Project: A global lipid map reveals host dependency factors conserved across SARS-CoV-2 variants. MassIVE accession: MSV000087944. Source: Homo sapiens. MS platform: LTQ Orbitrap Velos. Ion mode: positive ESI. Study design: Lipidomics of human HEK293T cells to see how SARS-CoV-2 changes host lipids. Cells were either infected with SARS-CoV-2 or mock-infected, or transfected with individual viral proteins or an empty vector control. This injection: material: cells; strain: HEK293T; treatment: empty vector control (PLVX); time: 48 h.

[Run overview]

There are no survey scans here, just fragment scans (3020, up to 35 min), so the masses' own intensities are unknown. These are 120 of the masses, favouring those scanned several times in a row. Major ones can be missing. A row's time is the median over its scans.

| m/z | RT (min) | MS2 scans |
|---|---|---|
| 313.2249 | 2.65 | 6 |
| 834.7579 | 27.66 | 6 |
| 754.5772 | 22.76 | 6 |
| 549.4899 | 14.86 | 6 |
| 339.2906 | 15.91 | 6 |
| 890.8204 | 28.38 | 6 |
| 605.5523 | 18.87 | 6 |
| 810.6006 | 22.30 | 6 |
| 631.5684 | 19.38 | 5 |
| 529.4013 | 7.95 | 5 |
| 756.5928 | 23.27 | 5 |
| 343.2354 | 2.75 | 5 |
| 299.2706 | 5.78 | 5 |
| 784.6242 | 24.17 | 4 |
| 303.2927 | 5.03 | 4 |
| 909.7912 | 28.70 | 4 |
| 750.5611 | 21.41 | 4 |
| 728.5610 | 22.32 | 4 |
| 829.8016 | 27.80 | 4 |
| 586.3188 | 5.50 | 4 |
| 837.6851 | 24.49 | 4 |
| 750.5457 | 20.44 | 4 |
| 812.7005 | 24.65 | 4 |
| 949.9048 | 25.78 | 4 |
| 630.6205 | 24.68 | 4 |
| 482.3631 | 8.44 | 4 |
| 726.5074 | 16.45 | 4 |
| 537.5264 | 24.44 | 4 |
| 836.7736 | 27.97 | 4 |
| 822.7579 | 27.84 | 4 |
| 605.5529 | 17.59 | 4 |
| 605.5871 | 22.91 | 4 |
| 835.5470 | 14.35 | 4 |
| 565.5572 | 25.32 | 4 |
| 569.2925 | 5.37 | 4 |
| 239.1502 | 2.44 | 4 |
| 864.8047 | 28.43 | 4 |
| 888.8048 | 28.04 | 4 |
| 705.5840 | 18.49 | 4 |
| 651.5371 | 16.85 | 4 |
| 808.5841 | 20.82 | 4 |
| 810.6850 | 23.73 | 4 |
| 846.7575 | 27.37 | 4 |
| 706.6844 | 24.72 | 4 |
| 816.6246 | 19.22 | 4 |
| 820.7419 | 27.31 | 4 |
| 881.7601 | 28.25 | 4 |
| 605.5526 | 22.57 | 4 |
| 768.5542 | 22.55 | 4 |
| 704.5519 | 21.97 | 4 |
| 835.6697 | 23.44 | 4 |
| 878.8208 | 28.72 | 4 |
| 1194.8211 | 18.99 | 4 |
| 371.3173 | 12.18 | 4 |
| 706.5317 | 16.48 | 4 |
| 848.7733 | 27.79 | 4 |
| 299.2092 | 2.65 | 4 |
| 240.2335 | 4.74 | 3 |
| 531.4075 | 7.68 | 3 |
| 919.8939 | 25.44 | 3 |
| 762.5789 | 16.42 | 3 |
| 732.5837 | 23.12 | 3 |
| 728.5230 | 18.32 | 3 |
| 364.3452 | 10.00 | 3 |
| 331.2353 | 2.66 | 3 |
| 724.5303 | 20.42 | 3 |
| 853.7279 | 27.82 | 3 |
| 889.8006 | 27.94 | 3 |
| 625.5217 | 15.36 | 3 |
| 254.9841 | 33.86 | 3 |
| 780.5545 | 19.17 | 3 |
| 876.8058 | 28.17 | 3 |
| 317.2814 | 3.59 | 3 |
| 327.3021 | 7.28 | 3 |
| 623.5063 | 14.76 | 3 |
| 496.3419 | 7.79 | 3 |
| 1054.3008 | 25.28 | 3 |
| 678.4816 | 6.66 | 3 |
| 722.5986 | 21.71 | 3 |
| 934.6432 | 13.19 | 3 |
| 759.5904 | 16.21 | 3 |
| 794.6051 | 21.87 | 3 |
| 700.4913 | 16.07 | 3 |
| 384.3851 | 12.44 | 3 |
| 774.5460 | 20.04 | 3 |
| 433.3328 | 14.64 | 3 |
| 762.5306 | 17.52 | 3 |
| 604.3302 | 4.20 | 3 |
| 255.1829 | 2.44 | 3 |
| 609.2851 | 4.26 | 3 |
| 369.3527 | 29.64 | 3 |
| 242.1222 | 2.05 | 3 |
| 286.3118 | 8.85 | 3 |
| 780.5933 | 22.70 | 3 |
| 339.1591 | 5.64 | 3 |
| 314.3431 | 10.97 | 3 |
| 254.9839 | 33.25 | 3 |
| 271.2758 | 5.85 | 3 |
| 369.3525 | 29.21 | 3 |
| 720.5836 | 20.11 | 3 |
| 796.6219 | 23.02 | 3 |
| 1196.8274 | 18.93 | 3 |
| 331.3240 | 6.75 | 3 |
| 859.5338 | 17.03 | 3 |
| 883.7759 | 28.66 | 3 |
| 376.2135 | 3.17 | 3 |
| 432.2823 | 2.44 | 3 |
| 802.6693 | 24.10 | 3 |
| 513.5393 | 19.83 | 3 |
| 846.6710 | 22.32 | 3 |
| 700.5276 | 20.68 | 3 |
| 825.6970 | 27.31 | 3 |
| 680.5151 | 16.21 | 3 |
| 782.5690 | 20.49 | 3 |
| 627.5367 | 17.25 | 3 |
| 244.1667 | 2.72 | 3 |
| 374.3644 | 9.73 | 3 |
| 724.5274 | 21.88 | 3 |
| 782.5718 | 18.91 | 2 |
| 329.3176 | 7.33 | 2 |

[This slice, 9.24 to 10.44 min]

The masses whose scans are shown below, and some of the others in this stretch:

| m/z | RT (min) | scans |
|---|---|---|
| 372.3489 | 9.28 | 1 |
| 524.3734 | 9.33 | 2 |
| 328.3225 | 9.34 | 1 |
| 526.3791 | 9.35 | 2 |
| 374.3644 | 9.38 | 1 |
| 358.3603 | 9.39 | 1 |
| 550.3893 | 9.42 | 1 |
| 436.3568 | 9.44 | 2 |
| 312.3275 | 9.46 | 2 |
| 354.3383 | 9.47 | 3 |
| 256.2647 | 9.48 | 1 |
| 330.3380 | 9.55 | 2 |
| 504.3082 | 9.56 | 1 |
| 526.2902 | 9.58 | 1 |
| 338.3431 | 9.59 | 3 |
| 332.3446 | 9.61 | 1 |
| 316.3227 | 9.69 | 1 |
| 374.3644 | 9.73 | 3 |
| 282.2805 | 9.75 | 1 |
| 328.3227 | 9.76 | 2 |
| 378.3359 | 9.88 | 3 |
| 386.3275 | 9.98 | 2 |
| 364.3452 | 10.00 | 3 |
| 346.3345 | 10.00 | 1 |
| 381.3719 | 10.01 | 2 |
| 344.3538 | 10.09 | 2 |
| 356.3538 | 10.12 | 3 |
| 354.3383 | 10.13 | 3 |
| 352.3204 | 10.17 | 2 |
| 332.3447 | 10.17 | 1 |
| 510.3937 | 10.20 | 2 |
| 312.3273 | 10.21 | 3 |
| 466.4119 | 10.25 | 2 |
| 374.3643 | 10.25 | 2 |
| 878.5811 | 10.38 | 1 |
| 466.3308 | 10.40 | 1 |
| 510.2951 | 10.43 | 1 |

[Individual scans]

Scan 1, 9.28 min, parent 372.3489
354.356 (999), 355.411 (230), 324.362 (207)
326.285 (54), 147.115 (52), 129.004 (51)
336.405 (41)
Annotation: Best ion formula, uncertain: C22H46NO3+. This scan alone may not settle the call. Much of the strong signal is not assigned to this ion.

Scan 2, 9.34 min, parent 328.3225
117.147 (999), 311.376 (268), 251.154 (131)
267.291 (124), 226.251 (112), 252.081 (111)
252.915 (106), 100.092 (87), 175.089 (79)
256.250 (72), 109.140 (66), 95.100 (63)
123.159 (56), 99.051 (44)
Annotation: Ion formula C20H42NO2+; adduct and structure open. Much of the strong signal is not assigned to this ion.

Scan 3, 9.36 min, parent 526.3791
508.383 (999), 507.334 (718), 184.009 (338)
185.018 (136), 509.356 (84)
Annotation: Best ion formula, uncertain: C26H55NO7P+. What was isolated is the M+2 isotope of that ion.

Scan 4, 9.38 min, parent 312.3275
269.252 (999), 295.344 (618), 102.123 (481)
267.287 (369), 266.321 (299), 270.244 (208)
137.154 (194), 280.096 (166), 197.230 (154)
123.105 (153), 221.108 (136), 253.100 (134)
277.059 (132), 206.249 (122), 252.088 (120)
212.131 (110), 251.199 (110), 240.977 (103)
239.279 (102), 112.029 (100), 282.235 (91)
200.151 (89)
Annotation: Best ion formula, uncertain: C20H42NO+. This scan alone may not settle the call. Much of the strong signal is not assigned to this ion.

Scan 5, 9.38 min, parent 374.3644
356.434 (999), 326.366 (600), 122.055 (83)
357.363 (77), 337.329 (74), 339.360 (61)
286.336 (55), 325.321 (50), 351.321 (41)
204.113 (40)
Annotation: Best ion formula, uncertain: C22H48NO3+. This ion alone may not settle the call. Much of the strong signal is not assigned to this ion.

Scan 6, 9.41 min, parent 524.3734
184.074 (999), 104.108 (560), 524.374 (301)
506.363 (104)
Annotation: Fragments are those of a lysophosphatidylcholine. Mass fits LPC 18:0, C26H54NO7P, as [M+H]+. The spectrum gives chain length, not branching or attachment site.
Annotated peaks: 104.108 C5H14NO+; 184.074 C5H15NO4P+; 506.363 C26H53NO6P+ loss of H2O; 524.374 C26H55NO7P+ precursor

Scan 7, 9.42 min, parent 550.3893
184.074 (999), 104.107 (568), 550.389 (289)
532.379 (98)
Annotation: lysophosphatidylcholine; LPC 20:1; C28H56NO7P; [M+H]+. Double-bond position and branching are not determined.
Annotated peaks: 104.107 C5H14NO+; 184.074 C5H15NO4P+; 532.379 C28H55NO6P+ loss of H2O; 550.389 C28H57NO7P+ precursor

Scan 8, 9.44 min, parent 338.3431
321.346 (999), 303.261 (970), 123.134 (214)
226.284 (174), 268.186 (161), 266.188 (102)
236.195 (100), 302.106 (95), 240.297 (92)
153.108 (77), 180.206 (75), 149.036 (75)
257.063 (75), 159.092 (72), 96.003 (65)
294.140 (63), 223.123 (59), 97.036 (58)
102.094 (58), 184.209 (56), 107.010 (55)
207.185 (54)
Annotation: Best ion formula, uncertain: C22H44NO+. This scan alone may not settle the call. Much of the strong signal is not assigned to this ion.

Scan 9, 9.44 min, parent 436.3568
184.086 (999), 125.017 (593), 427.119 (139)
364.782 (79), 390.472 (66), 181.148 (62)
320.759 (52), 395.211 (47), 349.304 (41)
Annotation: Best ion formula, uncertain: C23H51NO4P+. This scan alone may not settle the call.

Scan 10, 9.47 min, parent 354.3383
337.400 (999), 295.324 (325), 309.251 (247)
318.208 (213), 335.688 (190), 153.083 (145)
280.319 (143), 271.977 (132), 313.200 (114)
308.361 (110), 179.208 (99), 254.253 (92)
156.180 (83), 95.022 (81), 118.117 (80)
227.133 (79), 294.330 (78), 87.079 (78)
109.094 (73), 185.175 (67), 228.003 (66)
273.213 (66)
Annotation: Best ion formula, uncertain: C22H44NO2+. Much of the strong signal is not assigned to this ion.

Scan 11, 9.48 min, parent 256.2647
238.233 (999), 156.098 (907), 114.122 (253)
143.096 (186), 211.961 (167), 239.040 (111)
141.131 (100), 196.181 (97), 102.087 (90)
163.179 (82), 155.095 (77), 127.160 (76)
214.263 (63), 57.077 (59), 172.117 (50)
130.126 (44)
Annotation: Best ion formula, uncertain: C16H34NO+. This scan alone may not settle the call. Much of the strong signal is not assigned to this ion.

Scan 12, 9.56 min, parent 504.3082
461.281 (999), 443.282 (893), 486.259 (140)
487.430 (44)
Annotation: Best ion formula, uncertain: C23H48NNaO7P+. This scan alone may not settle the call. Much of the strong signal is not assigned to this ion.

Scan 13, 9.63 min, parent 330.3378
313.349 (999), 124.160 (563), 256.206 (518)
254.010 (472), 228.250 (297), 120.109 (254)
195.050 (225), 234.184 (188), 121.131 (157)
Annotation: Best ion formula, uncertain: C20H44NO2+. Much of the strong signal is not assigned to this ion.

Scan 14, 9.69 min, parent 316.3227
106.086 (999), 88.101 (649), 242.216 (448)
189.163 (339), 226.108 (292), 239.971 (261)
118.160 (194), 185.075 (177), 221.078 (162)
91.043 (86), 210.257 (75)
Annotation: Best ion formula, uncertain: C19H42NO2+. Much of the strong signal is not assigned to this ion.

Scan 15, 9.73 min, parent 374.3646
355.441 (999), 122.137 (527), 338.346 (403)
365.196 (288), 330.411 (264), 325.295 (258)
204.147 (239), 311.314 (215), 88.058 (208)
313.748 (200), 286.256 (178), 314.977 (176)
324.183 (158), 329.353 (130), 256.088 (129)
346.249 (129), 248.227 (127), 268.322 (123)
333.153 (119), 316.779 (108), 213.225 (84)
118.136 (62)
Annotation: Best ion formula, uncertain: C22H48NO3+. This scan alone may not settle the call. Much of the strong signal is not assigned to this ion.

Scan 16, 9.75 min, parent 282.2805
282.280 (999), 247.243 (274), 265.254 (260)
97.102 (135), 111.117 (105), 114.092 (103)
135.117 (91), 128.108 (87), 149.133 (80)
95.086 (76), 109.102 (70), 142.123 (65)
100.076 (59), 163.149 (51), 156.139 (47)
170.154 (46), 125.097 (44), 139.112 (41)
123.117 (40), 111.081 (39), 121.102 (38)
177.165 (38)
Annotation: Lipid FA 18:1 amide (C18H35NO, [M+H]+), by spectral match. The chain is known only by its carbons and double bonds. (fatty acid amide).
Annotated peaks: 95.086 C7H11+; 97.102 C7H13+; 100.076 C5H10NO+; 109.102 C8H13+; 111.081 C7H11O+; 111.117 C8H15+; 114.092 C6H12NO+; 121.102 C9H13+; 123.117 C9H15+; 125.097 C8H13O+; 128.108 C7H14NO+; 135.117 C10H15+; 139.112 C9H15O+; 142.123 C8H16NO+; 149.133 C11H17+; 156.139 C9H18NO+; 170.154 C10H20NO+; 247.243 C18H31+ loss of H2O + NH3; 265.254 C18H33O+ loss of NH3; 282.280 C18H36NO+ precursor

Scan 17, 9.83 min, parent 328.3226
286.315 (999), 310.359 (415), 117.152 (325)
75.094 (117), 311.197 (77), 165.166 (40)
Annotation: Ion formula C20H42NO2+; adduct and structure open. Much of the strong signal is not assigned to this ion.

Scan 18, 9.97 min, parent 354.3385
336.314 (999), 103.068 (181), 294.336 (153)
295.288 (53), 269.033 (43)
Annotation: Best ion formula, uncertain: C22H44NO2+. This scan alone may not settle the call. Much of the strong signal is not assigned to this ion.

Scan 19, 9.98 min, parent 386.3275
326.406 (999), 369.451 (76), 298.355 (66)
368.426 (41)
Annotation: Ion formula C22H44NO4+; adduct and structure open. This scan alone may not settle the call. Much of the strong signal is not assigned to this ion.

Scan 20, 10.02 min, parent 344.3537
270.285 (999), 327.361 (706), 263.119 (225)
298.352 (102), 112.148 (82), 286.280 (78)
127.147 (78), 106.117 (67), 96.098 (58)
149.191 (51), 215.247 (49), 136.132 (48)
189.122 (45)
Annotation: Best ion formula, uncertain: C21H46NO2+. Much of the strong signal is not assigned to this ion.

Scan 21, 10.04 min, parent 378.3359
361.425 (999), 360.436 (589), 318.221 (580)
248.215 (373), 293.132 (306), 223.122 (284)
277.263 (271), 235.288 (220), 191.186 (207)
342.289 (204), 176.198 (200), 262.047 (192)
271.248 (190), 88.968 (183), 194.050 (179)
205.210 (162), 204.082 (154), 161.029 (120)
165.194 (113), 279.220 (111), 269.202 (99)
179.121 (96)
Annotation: Best ion formula, uncertain: C22H45NNaO2+. This ion alone may not settle the call. Much of the strong signal is not assigned to this ion.

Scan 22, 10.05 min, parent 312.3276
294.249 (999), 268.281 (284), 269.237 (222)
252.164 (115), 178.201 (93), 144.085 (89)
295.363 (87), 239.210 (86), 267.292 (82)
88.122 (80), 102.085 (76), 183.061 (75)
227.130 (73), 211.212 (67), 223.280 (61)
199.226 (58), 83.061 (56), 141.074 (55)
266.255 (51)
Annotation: Best ion formula, uncertain: C20H42NO+. This scan alone may not settle the call. Much of the strong signal is not assigned to this ion.

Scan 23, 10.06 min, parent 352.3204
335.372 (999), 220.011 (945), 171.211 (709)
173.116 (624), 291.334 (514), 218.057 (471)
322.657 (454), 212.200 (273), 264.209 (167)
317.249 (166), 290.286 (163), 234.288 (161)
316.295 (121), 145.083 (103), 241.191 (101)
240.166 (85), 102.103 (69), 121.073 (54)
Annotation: Best ion formula, uncertain: C20H43NNaO2+. This ion alone may not settle the call. Much of the strong signal is not assigned to this ion.

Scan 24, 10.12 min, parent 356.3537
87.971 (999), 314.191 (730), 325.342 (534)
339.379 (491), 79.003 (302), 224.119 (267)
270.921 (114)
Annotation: Best ion formula, uncertain: C22H46NO2+. Much of the strong signal is not assigned to this ion.

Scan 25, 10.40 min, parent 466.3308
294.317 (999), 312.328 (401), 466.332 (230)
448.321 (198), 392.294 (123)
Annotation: C23H49NO6P+; most likely C23H48NO6P as [M+H]+. No structure assigned.
Annotated peaks: 294.317 C20H40N+; 312.328 C20H42NO+; 392.294 C20H43NO4P+ loss of C3H6O2; 448.321 C23H47NO5P+ loss of H2O; 466.332 C23H49NO6P+ precursor

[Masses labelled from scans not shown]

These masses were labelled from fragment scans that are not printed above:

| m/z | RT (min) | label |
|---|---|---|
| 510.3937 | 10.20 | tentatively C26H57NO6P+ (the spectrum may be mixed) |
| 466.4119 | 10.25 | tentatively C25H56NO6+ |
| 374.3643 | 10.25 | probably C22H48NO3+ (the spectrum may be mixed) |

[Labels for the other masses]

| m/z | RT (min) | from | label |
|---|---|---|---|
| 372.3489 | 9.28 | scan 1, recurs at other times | tentatively C22H46NO3+ (the spectrum may be mixed) (perhaps background, or a peak's tail) |
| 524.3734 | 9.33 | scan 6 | LPC 18:0, C26H54NO7P [M+H]+ |
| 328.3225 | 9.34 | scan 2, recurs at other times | probably C20H42NO2+ (the spectrum may be mixed) (perhaps background, or a peak's tail) |
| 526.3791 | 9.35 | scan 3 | perhaps an isotope peak of C26H55NO7P+ |
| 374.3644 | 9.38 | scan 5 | tentatively C22H48NO3+ (the spectrum may be mixed) |
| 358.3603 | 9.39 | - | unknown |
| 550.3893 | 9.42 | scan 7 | LPC 20:1, C28H56NO7P [M+H]+ |
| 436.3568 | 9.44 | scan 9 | tentatively C23H51NO4P+ |
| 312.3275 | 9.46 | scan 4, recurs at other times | tentatively C20H42NO+ (the spectrum may be mixed) (perhaps background, or a peak's tail) |
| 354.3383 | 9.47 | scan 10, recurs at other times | tentatively C22H44NO2+ (the spectrum may be mixed) (perhaps background, or a peak's tail) |
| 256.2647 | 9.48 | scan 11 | tentatively C16H34NO+ (the spectrum may be mixed) |
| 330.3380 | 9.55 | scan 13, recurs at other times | tentatively C20H44NO2+ (the spectrum may be mixed) (perhaps background, or a peak's tail) |
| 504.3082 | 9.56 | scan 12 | tentatively C23H48NNaO7P+ (the spectrum may be mixed) |
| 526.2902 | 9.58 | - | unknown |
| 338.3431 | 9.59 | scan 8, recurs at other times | tentatively C22H44NO+ (the spectrum may be mixed) (perhaps background, or a peak's tail) |
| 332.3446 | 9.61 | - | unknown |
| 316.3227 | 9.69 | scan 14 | tentatively C19H42NO2+ (the spectrum may be mixed) |
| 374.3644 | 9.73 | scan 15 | tentatively C22H48NO3+ (the spectrum may be mixed) |
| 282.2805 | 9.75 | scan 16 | putatively FA 18:1 amide, C18H35NO [M+H]+, usually a lab contaminant |
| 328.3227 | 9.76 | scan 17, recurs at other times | probably C20H42NO2+ (the spectrum may be mixed) (perhaps background, or a peak's tail) |
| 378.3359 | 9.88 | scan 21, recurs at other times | tentatively C22H45NNaO2+ (the spectrum may be mixed) (perhaps background, or a peak's tail) |
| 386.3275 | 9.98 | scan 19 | probably C22H44NO4+ (the spectrum may be mixed) |
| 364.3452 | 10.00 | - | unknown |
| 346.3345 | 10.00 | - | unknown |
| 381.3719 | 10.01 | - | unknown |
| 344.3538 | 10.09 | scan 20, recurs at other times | tentatively C21H46NO2+ (the spectrum may be mixed) (perhaps background, or a peak's tail) |
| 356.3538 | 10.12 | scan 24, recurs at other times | tentatively C22H46NO2+ (the spectrum may be mixed) (perhaps background, or a peak's tail) |
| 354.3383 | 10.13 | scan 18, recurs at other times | tentatively C22H44NO2+ (the spectrum may be mixed) (perhaps background, or a peak's tail) |
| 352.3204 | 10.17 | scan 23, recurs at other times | tentatively C20H43NNaO2+ (the spectrum may be mixed) (perhaps background, or a peak's tail) |
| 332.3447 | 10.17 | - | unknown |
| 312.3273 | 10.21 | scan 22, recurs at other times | tentatively C20H42NO+ (the spectrum may be mixed) (perhaps background, or a peak's tail) |
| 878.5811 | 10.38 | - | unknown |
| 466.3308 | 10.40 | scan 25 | probably C23H48NO6P [M+H]+ |
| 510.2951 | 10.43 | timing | probably [M+2Na-H]+ of the molecule that gives 466.3308 (C23H48NO6P) |

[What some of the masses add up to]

- At 10.40 min, 2 masses probably come from one molecule, C23H48NO6P: 466.3308 [M+H]+ and 510.2951 [M+2Na-H]+.